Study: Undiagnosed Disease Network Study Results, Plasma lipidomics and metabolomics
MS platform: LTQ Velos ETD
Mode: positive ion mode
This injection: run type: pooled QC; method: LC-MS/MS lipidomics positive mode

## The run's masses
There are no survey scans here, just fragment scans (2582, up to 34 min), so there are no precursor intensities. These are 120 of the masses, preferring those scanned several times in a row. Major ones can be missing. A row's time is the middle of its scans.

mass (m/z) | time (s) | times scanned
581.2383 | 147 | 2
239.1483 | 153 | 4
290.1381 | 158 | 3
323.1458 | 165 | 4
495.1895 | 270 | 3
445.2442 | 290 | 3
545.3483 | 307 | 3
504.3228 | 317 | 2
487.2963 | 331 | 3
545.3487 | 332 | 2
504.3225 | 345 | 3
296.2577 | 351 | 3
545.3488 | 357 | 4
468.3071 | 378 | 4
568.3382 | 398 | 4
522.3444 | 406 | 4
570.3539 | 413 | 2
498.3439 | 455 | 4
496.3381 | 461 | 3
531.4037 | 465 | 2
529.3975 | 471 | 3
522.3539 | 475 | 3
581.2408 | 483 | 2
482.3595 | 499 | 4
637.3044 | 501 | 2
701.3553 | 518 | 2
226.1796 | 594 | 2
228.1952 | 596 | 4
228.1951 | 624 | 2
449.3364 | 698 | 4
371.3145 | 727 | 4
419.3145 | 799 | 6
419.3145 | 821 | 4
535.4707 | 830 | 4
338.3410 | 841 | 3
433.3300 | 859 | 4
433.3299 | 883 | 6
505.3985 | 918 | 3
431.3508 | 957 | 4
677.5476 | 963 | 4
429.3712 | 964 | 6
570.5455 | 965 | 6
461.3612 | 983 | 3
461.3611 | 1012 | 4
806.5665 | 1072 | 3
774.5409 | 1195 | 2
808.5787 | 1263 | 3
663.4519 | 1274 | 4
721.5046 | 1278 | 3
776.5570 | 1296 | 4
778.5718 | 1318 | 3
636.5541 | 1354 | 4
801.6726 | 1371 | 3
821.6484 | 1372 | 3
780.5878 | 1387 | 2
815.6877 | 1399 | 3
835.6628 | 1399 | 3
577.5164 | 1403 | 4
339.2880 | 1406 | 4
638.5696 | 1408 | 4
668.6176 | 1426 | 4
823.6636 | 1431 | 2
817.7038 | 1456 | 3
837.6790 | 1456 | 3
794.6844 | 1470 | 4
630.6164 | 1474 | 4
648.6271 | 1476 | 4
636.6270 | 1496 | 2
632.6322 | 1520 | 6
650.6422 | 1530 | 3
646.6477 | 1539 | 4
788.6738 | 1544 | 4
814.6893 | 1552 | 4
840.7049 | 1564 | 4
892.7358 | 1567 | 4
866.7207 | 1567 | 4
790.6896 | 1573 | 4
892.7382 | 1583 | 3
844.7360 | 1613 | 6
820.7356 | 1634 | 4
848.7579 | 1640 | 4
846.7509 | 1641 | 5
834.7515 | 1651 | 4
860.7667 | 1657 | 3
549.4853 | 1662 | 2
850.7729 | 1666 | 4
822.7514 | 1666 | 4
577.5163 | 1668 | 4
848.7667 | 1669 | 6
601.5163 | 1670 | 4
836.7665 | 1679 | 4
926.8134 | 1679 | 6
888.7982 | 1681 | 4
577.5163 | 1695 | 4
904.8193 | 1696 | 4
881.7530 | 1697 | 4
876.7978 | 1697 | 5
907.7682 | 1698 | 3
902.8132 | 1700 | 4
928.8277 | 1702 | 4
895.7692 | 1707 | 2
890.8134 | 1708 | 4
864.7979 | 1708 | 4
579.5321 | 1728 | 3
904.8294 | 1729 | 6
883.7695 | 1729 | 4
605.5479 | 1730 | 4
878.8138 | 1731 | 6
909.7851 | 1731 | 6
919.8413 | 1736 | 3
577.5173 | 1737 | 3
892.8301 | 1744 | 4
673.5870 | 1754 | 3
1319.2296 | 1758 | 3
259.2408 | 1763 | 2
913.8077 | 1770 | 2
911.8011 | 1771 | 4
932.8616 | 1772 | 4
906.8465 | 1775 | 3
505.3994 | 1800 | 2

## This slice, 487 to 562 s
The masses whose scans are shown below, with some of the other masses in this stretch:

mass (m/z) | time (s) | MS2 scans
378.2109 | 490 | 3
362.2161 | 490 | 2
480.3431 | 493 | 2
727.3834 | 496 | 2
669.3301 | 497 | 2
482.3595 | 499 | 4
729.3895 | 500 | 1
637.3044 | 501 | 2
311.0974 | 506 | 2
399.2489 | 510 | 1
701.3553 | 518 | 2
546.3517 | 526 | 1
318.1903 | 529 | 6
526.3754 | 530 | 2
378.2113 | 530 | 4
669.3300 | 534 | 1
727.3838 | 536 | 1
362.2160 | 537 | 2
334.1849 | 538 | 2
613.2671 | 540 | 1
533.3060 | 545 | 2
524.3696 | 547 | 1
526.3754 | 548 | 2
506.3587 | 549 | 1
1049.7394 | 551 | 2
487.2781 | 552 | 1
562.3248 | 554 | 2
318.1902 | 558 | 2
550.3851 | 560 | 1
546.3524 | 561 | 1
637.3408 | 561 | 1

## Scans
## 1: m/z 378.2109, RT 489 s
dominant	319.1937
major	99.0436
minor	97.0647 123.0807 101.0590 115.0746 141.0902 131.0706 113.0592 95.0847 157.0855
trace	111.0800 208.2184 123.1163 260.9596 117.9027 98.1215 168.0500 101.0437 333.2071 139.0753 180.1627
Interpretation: Tentative composition C17H32NO8+. This spectrum alone may not be enough to confirm it.
Assigned peaks: 95.0847: C7H11+ | 97.0647: C6H9O+ | 99.0436: C5H7O2+ | 101.0590: C5H9O2+ | 111.0800: C7H11O+ | 113.0592: C6H9O2+ | 115.0746: C6H11O2+ | 123.0807: C8H11O+ | 123.1163: C9H15+ | 131.0706: C6H11O3+ | 141.0902: C8H13O2+ | 157.0855: C8H13O3+
Possible structures for C17H28O8 [M+NH4]+ (probability): C(OCC(COCC1CO1)(COCC1CO1)COCC1CO1)C1CO1 13% | other 87%

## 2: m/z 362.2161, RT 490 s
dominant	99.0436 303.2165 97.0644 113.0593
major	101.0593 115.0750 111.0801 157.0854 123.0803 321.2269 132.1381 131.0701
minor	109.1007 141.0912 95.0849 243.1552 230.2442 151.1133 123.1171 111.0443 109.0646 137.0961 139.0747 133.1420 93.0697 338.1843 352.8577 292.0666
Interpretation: Ion formula C17H32NO7+; adduct and structure open. A better scan would help confirm this.
Assigned peaks: 93.0697: C7H9+ | 95.0849: C7H11+ | 97.0644: C6H9O+ | 99.0436: C5H7O2+ | 101.0593: C5H9O2+ | 109.0646: C7H9O+ | 109.1007: C8H13+ | 111.0443: C6H7O2+ | 111.0801: C7H11O+ | 113.0593: C6H9O2+ | 115.0750: C6H11O2+ | 123.0803: C8H11O+ | 123.1171: C9H15+ | 131.0701: C6H11O3+ | 137.0961: C9H13O+ | 139.0747: C8H11O2+ | 141.0912: C8H13O2+ | 157.0854: C8H13O3+ | 303.2165: C16H31O5+ loss of CHNO2

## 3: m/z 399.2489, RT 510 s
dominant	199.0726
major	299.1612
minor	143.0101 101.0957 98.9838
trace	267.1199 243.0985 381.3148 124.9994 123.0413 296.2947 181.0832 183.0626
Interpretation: C18H39O7P, [M+H]+: Tri(butoxyethyl)phosphate or an isomer (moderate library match). CCCCOCCOP(=O)(OCCOCCCC)OCCOCCCC.
Assigned peaks: 98.9838: H4O4P+ | 101.0957: C6H13O+ | 124.9994: C2H6O4P+ | 143.0101: C2H8O5P+ | 199.0726: C6H16O5P+ | 243.0985: C8H20O6P+ | 299.1612: C12H28O6P+

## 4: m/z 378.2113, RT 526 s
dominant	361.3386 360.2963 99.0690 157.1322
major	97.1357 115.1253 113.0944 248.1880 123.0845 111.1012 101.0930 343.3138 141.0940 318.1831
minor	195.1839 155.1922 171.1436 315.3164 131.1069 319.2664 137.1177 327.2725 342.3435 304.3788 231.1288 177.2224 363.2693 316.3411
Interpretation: Tentative composition C17H32NO8+. A better scan would help confirm this.

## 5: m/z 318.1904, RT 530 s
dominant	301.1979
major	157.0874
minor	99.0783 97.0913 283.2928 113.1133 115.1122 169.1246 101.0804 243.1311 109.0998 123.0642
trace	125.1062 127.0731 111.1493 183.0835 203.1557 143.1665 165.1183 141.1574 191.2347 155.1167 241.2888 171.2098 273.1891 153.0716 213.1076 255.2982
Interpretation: Ion formula C15H28NO6+; adduct and structure open. A better scan would help confirm this. Much of the strong signal is not assigned to this ion.

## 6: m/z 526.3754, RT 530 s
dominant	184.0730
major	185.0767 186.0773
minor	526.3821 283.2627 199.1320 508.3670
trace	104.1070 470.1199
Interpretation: Ion formula C26H55NO7P+; adduct and structure open. What was isolated is the M+2 isotope of that ion.

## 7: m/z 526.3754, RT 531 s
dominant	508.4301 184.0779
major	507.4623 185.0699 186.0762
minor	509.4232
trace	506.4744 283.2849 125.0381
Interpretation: Tentative composition C26H55NO7P+. What was isolated is the M+2 isotope of that ion.

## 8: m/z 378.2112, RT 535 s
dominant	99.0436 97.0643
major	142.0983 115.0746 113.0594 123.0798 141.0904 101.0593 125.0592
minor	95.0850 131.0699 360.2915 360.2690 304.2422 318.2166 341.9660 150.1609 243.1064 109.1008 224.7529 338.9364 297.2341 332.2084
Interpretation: Tentative composition C17H32NO8+. This spectrum alone may not be enough to confirm it.
Assigned peaks: 95.0850: C7H11+ | 97.0643: C6H9O+ | 99.0436: C5H7O2+ | 101.0593: C5H9O2+ | 109.1008: C8H13+ | 113.0594: C6H9O2+ | 115.0746: C6H11O2+ | 123.0798: C8H11O+ | 125.0592: C7H9O2+ | 131.0699: C6H11O3+ | 141.0904: C8H13O2+ | 243.1064: C8H19O8+

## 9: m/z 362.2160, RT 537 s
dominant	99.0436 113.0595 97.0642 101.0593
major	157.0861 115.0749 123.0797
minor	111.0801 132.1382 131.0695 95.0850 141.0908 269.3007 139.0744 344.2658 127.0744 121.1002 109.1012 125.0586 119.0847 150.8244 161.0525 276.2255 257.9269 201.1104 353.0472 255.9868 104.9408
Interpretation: Likely formula C17H28O7 ([M+NH4]+, ion C17H32NO7+).
Assigned peaks: 95.0850: C7H11+ | 97.0642: C6H9O+ | 99.0436: C5H7O2+ | 101.0593: C5H9O2+ | 109.1012: C8H13+ | 111.0801: C7H11O+ | 113.0595: C6H9O2+ | 115.0749: C6H11O2+ | 119.0847: C9H11+ | 121.1002: C9H13+ | 123.0797: C8H11O+ | 125.0586: C7H9O2+ | 127.0744: C7H11O2+ | 131.0695: C6H11O3+ | 139.0744: C8H11O2+ | 141.0908: C8H13O2+ | 157.0861: C8H13O3+

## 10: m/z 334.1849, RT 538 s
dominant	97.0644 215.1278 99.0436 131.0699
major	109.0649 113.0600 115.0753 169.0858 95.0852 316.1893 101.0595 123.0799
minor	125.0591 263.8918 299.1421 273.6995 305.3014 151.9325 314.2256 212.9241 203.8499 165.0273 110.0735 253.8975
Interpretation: Tentative composition C15H28NO7+. This spectrum alone may not be enough to confirm it.
Assigned peaks: 95.0852: C7H11+ | 97.0644: C6H9O+ | 99.0436: C5H7O2+ | 101.0595: C5H9O2+ | 109.0649: C7H9O+ | 113.0600: C6H9O2+ | 115.0753: C6H11O2+ | 123.0799: C8H11O+ | 125.0591: C7H9O2+ | 131.0699: C6H11O3+ | 169.0858: C9H13O3+ | 215.1278: C11H19O4+

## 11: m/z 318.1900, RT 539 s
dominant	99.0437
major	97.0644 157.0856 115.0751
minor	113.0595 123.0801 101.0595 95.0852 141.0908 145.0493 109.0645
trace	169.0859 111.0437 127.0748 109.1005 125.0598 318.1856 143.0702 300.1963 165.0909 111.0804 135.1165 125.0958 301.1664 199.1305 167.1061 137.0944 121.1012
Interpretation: Ion formula C15H28NO6+; adduct and structure open.
Assigned peaks: 95.0852: C7H11+ | 97.0644: C6H9O+ | 99.0437: C5H7O2+ | 101.0595: C5H9O2+ | 109.0645: C7H9O+ | 109.1005: C8H13+ | 111.0437: C6H7O2+ | 113.0595: C6H9O2+ | 115.0751: C6H11O2+ | 123.0801: C8H11O+ | 127.0748: C7H11O2+ | 141.0908: C8H13O2+ | 145.0493: C6H9O4+ | 157.0856: C8H13O3+ | 169.0859: C9H13O3+

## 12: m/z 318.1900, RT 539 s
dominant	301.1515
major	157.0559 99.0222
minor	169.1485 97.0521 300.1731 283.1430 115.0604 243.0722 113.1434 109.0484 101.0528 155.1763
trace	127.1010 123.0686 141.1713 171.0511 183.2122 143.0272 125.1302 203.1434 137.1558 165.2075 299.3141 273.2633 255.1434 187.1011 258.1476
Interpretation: Ion formula C15H28NO6+; adduct and structure open. A better scan would help confirm this.

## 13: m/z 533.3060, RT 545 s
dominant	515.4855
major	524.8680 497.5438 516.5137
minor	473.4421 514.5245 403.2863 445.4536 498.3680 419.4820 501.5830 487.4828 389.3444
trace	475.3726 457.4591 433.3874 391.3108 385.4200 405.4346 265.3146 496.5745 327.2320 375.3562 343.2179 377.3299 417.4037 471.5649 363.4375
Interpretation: Tentative composition C28H46NaO8+. A better scan would help confirm this. Much of the strong signal is not assigned to this ion.

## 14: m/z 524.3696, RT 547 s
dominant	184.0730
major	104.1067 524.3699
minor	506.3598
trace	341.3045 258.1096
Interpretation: Level 3: LPC 18:0 | C26H54NO7P | [M+H]+.
Assigned peaks: 104.1067: C5H14NO+ | 184.0730: C5H15NO4P+ | 506.3598: C26H53NO6P+ loss of H2O | 524.3699: C26H55NO7P+ precursor

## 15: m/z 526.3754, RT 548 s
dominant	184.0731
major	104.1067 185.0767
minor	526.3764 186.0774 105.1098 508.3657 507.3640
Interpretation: Ion formula C26H55NO7P+; adduct and structure open. What was isolated is the M+2 isotope of that ion.

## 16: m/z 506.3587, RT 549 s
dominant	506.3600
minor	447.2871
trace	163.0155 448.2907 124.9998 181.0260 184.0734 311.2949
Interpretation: Lipid LPC O-18:2 (C26H52NO6P, [M+H]+), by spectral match. Double-bond position and branching are not determined. Compound class: ether lysophosphatidylcholine.
Assigned peaks: 124.9998: C2H6O4P+ | 163.0155: C5H8O4P+ | 181.0260: C5H10O5P+ | 184.0734: C5H15NO4P+ | 447.2871: C23H44O6P+ loss of C3H9N | 506.3600: C26H53NO6P+ precursor

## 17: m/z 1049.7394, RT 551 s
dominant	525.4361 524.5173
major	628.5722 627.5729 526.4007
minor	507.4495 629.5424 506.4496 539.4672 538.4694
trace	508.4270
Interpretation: Tentative composition C52H109N2O14P2+. What was isolated is the M+2 isotope of that ion.

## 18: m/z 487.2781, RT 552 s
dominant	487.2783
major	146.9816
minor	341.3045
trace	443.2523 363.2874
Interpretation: Likely formula C23H45O7P ([M+Na]+, ion C23H45NaO7P+).
Assigned peaks: 146.9816: C2H5NaO4P+ | 341.3045: C21H41O3+ | 443.2523: C21H41NaO6P+ loss of C2H4O | 487.2783: C23H45NaO7P+ precursor
Possible structures for C23H45O7P [M+Na]+ (probability): CCCCCCCCCCCCCCCCCC(=O)OCC(O)COP1(=O)OCCO1 (in silico) 19% | other 81%

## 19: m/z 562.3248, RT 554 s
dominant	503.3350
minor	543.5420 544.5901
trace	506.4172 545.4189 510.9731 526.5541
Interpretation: Ion formula C26H54KNO7P+; adduct and structure open. A better scan would help confirm this.

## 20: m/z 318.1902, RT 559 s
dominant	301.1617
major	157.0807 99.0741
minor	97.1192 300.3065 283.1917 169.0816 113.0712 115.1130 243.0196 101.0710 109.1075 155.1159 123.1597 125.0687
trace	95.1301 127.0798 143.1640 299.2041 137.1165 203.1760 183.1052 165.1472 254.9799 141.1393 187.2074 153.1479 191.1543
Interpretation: Tentative composition C15H28NO6+. A better scan would help confirm this.

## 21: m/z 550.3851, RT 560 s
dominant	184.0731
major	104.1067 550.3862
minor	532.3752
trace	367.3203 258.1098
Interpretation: Fragments are those of a lysophosphatidylcholine. Mass fits LPC 20:1, C28H56NO7P, as [M+H]+.
Assigned peaks: 104.1067: C5H14NO+ | 184.0731: C5H15NO4P+ | 532.3752: C28H55NO6P+ loss of H2O | 550.3862: C28H57NO7P+ precursor

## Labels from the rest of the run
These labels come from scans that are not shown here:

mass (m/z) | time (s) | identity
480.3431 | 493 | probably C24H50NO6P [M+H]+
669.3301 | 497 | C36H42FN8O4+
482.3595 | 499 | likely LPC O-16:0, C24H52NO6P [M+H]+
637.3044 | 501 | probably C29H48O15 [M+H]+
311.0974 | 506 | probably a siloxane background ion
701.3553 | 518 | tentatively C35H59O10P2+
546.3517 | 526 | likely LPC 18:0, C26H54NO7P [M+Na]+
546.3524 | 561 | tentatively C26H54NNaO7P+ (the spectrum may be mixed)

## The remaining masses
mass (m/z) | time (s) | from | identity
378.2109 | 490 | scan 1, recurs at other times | tentatively C17H32NO8+ (perhaps background, or a peak's tail)
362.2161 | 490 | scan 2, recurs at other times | probably C17H32NO7+ (perhaps background, or a peak's tail)
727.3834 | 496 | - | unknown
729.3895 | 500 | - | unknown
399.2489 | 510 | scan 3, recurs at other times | tentatively Tri(butoxyethyl)phosphate or an isomer, C18H39O7P [M+H]+, usually a lab contaminant (perhaps background, or a peak's tail)
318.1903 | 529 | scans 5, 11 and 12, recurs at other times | probably C15H28NO6+ (the spectrum may be mixed) (perhaps background, or a peak's tail)
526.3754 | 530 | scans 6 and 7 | perhaps an isotope peak of C26H55NO7P+
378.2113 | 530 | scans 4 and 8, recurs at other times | tentatively C17H32NO8+ (perhaps background, or a peak's tail)
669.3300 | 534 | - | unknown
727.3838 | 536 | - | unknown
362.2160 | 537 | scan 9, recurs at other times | probably C17H28O7 [M+NH4]+ (perhaps background, or a peak's tail)
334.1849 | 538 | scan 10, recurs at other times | tentatively C15H28NO7+ (perhaps background, or a peak's tail)
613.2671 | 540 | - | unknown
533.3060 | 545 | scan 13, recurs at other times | tentatively C28H46NaO8+ (the spectrum may be mixed) (perhaps background, or a peak's tail)
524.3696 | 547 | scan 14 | LPC 18:0, C26H54NO7P [M+H]+
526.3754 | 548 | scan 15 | perhaps an isotope peak of C26H55NO7P+
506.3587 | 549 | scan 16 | putatively LPC O-18:2, C26H52NO6P [M+H]+
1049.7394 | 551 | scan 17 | perhaps an isotope peak of C52H109N2O14P2+
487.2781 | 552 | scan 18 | probably C23H45O7P [M+Na]+
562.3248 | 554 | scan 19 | probably C26H54KNO7P+
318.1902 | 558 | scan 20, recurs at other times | tentatively C15H28NO6+ (perhaps background, or a peak's tail)
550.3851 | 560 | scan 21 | LPC 20:1, C28H56NO7P [M+H]+
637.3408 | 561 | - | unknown